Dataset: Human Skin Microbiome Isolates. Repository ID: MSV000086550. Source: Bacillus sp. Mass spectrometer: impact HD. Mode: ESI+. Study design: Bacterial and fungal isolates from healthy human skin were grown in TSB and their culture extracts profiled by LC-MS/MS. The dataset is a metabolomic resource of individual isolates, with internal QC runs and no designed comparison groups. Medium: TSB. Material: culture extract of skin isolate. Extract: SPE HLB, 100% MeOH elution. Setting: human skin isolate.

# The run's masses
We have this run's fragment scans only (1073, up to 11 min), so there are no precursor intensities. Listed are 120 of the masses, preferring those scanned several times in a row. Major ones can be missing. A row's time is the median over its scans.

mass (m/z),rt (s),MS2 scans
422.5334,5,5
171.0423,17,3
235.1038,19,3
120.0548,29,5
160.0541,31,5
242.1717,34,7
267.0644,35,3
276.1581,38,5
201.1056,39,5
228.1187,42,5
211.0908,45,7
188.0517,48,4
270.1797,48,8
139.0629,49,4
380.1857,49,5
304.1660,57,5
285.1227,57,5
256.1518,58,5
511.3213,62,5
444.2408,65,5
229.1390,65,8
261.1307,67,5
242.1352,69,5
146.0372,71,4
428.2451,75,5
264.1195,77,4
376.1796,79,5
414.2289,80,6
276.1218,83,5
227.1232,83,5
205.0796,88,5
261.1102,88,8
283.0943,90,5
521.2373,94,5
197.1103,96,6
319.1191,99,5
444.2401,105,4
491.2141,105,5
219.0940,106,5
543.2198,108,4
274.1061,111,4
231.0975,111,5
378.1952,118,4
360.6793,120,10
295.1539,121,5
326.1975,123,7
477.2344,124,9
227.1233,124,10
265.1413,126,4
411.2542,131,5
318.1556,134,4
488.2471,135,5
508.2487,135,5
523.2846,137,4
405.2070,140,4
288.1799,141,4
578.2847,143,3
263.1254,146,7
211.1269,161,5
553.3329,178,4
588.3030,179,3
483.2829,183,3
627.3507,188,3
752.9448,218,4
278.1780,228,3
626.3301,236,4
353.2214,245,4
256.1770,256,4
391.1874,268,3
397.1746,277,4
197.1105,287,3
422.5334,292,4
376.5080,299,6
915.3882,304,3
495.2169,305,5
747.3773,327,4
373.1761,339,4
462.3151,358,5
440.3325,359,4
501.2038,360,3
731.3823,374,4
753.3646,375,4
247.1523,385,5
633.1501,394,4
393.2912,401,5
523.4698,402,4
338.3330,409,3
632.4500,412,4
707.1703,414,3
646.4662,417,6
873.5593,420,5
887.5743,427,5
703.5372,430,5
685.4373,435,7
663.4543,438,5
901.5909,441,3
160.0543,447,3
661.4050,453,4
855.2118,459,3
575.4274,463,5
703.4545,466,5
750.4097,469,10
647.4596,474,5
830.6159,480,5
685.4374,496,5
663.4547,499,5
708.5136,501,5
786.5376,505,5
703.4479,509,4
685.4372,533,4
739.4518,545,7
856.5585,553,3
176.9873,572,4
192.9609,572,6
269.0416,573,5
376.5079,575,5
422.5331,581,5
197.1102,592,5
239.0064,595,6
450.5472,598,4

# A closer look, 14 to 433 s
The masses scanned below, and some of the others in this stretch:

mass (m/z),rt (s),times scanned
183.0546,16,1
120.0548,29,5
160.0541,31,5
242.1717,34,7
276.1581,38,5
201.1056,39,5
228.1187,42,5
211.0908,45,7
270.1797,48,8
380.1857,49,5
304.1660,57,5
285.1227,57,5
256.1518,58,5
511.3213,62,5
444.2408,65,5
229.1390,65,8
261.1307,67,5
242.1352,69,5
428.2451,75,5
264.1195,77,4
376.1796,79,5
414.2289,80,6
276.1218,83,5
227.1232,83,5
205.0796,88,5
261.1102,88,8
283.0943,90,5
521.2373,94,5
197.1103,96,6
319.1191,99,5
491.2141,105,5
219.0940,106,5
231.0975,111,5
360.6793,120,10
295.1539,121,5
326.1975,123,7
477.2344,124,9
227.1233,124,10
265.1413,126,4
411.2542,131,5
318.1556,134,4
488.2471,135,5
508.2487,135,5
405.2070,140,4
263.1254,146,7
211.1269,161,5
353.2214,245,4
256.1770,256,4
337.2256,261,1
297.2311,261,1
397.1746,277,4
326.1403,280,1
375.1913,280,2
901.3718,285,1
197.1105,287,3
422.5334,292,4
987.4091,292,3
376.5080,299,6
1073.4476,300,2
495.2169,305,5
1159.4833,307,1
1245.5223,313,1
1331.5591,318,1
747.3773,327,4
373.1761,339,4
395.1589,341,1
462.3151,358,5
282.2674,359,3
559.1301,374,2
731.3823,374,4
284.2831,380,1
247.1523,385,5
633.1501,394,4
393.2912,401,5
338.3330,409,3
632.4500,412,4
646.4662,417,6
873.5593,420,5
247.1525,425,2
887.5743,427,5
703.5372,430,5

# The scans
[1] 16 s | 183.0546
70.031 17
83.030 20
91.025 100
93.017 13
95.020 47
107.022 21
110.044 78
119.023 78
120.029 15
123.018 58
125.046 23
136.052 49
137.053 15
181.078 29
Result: No formula scored well. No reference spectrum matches.

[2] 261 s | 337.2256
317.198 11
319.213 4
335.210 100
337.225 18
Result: Tentative formulas, best first: C20H30N2NaO+, score 0.12. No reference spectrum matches.

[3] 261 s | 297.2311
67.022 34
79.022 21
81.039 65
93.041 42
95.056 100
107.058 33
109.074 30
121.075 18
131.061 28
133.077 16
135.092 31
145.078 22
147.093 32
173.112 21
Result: Low-mass fragments fit 131.061 C8H7N2+. No formula scored well. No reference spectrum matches.

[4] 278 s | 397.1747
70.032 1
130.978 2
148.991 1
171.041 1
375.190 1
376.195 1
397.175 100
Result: Best ion formula, uncertain: C20H26N2NaO5+. A better scan would help confirm this.

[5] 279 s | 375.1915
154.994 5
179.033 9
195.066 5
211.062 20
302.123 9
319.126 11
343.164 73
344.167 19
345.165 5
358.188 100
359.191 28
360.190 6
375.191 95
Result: Best ion formula, uncertain: C20H27N2O5+. This ion alone may not settle the call.

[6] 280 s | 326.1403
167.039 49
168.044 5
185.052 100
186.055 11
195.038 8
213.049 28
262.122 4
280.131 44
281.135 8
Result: Best ion formula, uncertain: C19H20NO4+. Some main peaks are unassigned, so the spectrum may be mixed.

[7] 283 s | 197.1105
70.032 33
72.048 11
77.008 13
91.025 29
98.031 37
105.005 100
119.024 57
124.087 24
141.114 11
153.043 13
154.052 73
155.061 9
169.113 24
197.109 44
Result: No formula scored well. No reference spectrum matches.

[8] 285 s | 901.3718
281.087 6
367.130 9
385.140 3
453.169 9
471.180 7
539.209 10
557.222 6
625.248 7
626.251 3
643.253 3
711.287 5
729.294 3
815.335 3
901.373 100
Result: Likely CC(O)CC(=O)OC(C)CC(=O)OC(C)CC(=O)OC(C)CC(=O)OC(C)CC(=O)OC(C)CC(=O)OC(C)CC(=O)OC(C)CC(=O)OC(C)CC(=O)OC(C)CC(=O)O (C40H62O21, [M+Na]+).
Assigned peaks:
- m/z 901.373 C40H62NaO21+ precursor
- m/z 815.335 C38H55O19+
- m/z 539.209 C24H36NaO12+
- m/z 471.180 C29H27O6+
- m/z 453.169 C29H25O5+
- m/z 281.087 C10H17O9+
Possible structures for C40H62O21 [M+Na]+ (probability):
- CC(O)CC(=O)OC(C)CC(=O)OC(C)CC(=O)OC(C)CC(=O)OC(C)CC(=O)OC(C)CC(=O)OC(C)CC(=O)OC(C)CC(=O)OC(C)CC(=O)OC(C)CC(=O)O, p=0.74
- none of these, p=0.26

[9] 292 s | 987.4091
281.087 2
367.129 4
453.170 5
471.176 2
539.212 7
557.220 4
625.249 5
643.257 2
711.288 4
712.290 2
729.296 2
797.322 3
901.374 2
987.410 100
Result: Likely formula C44H68O23 ([M+Na]+, ion C44H68NaO23+). A better scan would help confirm this.
Assigned peaks:
- m/z 987.410 C44H68NaO23+ precursor
- m/z 712.290 C32H49NaO16+•
- m/z 711.288 C25H52NaO21+
- m/z 625.249 C30H41O14+
- m/z 557.220 C24H38NaO13+
- m/z 453.170 C29H25O5+
- m/z 281.087 C10H17O9+
Possible structures for C44H68O23 [M+Na]+ (probability):
- CC(O)CC(=O)OC(C)CC(=O)OC(C)CC(=O)OC(C)CC(=O)OC(C)CC(=O)OC(C)CC(=O)OC(C)CC(=O)OC(C)CC(=O)OC(C)CC(=O)OC(C)CC(=O)OC(C)CC(=O)O (in silico), p=0.11
- none of these, p=0.89

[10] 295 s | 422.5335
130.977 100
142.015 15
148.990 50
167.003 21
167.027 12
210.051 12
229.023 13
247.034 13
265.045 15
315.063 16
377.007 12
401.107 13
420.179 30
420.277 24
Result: Reads as inorganic or metal-containing ion. A better scan would help confirm this.

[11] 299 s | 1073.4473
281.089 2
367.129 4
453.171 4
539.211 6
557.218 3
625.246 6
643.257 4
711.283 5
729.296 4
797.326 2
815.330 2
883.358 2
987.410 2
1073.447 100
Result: Likely formula C48H74O25 ([M+Na]+, ion C48H74NaO25+).
Assigned peaks:
- m/z 1073.447 C48H74NaO25+ precursor
- m/z 815.330 C36H56NaO19+
- m/z 797.326 C29H58NaO23+
- m/z 711.283 C32H48NaO16+
- m/z 643.257 C28H44NaO15+
- m/z 625.246 C28H42NaO14+
- m/z 453.171 C29H25O5+
Possible structures for C48H74O25 [M+Na]+ (probability):
- CC(O)CC(=O)OC(C)CC(=O)OC(C)CC(=O)OC(C)CC(=O)OC(C)CC(=O)OC(C)CC(=O)OC(C)CC(=O)OC(C)CC(=O)OC(C)CC(=O)OC(C)CC(=O)OC(C)CC(=O)OC(C)CC(=O)O (in silico), p=0.15
- none of these, p=0.85

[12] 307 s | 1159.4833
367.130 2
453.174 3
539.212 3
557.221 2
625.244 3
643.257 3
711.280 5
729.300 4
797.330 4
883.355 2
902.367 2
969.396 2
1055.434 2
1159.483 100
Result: Likely formula C52H80O27 ([M+Na]+, ion C52H80NaO27+). A better scan would help confirm this.
Assigned peaks:
- m/z 1159.483 C52H80NaO27+ precursor
- m/z 883.355 C40H60NaO20+
- m/z 797.330 C31H57O23+
- m/z 729.300 C27H53O22+
- m/z 643.257 C28H44NaO15+
- m/z 367.130 C23H20NaO3+
Possible structures for C52H80O27 [M+Na]+ (probability):
- CC(O)CC(=O)OC(C)CC(=O)OC(C)CC(=O)OC(C)CC(=O)OC(C)CC(=O)OC(C)CC(=O)OC(C)CC(=O)OC(C)CC(=O)OC(C)CC(=O)OC(C)CC(=O)OC(C)CC(=O)OC(C)CC(=O)OC(C)CC(=O)O (in silico), p=0.12
- none of these, p=0.88

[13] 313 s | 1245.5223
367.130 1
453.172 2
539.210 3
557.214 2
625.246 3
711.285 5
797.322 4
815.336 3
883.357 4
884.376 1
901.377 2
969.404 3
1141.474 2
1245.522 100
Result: Likely formula C56H86O29 ([M+Na]+, ion C56H86NaO29+).
Assigned peaks:
- m/z 1245.522 C56H86NaO29+ precursor
- m/z 969.404 C39H69O27+
- m/z 901.377 C35H65O26+
- m/z 884.376 C35H64O25+•
- m/z 453.172 C20H30NaO10+
- m/z 367.130 C23H20NaO3+
Possible structures for C56H86O29 [M+Na]+ (probability):
- CC(O)CC(=O)OC(C)CC(=O)OC(C)CC(=O)OC(C)CC(=O)OC(C)CC(=O)OC(C)CC(=O)OC(C)CC(=O)OC(C)CC(=O)OC(C)CC(=O)OC(C)CC(=O)OC(C)CC(=O)OC(C)CC(=O)OC(C)CC(=O)OC(C)CC(=O)O (in silico), p=0.21
- none of these, p=0.79

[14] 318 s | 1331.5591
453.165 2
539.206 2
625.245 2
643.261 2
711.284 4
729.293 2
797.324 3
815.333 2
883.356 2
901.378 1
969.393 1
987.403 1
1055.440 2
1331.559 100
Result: Best ion formula, uncertain: C60H92NaO31+.

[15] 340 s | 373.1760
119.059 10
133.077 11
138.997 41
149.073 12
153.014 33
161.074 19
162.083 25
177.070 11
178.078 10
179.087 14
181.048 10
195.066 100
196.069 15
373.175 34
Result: Best ion formula, uncertain: C20H25N2O5+. This ion alone may not settle the call.

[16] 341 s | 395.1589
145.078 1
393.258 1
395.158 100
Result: Best ion formula, uncertain: C20H24N2NaO5+. A better scan would help confirm this.

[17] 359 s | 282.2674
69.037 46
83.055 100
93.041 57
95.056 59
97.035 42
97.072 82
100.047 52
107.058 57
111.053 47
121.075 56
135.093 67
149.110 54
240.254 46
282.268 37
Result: No formula scored well. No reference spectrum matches.

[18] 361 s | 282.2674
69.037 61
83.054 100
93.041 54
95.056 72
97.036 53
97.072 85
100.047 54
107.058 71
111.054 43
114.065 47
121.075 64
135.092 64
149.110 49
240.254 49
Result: No formula scored well. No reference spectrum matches.

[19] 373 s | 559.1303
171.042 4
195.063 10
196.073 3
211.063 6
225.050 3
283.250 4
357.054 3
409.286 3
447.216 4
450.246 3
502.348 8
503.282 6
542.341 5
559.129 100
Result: Best ion formula, uncertain: C26H25ClN6NaO3S+. A better scan would help confirm this.

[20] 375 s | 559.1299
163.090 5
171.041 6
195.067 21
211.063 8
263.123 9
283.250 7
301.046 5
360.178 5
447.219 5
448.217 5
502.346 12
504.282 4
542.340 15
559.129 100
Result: Best ion formula, uncertain: C26H25ClN6NaO3S+. A better scan would help confirm this.

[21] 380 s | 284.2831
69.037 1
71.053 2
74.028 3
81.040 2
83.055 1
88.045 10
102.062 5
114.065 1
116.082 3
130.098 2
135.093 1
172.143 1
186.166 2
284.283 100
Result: No formula scored well. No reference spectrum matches.

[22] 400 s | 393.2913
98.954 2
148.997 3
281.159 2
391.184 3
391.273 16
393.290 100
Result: Tentative formulas, best first: C26H37N2O+, score 0.32. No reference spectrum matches.

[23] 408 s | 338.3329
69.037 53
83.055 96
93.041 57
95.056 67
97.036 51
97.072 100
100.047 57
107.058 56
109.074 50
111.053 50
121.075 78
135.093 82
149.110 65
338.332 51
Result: No formula scored well. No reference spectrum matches.

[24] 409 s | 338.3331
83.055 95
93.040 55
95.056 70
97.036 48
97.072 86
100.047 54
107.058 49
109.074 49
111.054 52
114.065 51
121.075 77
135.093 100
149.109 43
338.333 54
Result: No formula scored well. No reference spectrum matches.

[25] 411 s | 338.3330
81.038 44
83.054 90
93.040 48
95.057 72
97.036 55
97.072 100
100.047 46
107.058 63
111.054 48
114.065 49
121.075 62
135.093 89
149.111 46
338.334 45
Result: No formula scored well. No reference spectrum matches.

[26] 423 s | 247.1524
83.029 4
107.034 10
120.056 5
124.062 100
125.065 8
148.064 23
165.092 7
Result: Low-mass fragments fit 107.034 C3H7O4+. No formula scored well. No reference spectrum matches.

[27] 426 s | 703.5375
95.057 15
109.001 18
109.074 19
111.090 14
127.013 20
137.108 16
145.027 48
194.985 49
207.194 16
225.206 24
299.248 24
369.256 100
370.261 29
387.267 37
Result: No formula scored well. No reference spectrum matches.

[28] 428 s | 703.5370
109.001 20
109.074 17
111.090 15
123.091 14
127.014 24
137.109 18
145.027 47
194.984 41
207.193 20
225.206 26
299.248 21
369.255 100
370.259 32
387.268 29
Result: Low-mass fragments fit 123.091 C7H11N2+. No formula scored well. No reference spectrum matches.

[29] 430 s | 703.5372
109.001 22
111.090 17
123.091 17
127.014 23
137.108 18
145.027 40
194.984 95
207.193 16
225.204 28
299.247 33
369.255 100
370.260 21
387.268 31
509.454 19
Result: Low-mass fragments fit 123.091 C7H11N2+. No formula scored well. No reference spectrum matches.

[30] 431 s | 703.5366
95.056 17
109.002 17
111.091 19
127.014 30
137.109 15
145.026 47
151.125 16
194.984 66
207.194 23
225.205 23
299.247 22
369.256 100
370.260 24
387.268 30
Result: No formula scored well. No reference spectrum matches.

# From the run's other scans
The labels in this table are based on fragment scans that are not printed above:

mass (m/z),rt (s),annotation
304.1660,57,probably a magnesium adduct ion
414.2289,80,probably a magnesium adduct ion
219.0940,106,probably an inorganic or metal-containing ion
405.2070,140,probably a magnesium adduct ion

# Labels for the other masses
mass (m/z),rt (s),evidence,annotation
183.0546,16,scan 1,unassigned
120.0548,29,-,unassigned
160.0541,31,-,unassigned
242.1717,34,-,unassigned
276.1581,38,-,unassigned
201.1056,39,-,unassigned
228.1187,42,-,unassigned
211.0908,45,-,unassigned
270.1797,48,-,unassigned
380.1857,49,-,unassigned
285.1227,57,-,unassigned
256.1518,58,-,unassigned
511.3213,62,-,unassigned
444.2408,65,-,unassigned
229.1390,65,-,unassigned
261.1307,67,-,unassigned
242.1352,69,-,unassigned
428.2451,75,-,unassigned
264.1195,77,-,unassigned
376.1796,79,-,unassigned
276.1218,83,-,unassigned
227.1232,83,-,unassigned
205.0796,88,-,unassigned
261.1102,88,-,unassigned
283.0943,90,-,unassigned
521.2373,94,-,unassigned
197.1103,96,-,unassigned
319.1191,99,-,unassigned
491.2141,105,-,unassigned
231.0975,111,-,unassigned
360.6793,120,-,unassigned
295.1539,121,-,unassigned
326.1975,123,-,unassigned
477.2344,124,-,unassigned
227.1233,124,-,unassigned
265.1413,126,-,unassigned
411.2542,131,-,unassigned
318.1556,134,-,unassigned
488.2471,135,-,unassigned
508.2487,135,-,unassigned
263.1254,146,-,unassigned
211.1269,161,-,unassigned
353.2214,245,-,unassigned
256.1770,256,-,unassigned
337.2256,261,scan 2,unassigned
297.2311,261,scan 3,unassigned
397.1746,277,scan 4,tentatively C20H26N2NaO5+
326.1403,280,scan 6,tentatively C19H20NO4+ (the spectrum may be mixed)
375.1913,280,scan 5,tentatively C20H27N2O5+
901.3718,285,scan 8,"likely CC(O)CC(=O)OC(C)CC(=O)OC(C)CC(=O)OC(C)CC(=O)OC(C)CC(=O)OC(C)CC(=O)OC(C)CC(=O)OC(C)CC(=O)OC(C)CC(=O)OC(C)CC(=O)O, C40H62O21 [M+Na]+"
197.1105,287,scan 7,unassigned
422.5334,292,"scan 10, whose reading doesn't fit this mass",unassigned
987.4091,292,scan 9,probably C44H68O23 [M+Na]+
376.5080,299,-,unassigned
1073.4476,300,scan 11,probably C48H74O25 [M+Na]+
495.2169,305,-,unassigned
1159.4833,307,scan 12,probably C52H80O27 [M+Na]+
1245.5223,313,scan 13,probably C56H86O29 [M+Na]+
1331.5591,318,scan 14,tentatively C60H92NaO31+
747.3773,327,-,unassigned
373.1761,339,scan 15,tentatively C20H25N2O5+
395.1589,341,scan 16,tentatively C20H24N2NaO5+
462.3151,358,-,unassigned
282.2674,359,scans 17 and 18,unassigned
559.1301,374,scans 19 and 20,tentatively C26H25ClN6NaO3S+
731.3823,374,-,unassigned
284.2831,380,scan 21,unassigned
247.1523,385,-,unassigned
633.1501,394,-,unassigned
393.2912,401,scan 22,unassigned
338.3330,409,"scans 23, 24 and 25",unassigned
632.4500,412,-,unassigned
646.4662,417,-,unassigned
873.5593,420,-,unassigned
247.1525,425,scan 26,unassigned
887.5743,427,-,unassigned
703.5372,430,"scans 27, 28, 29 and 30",unassigned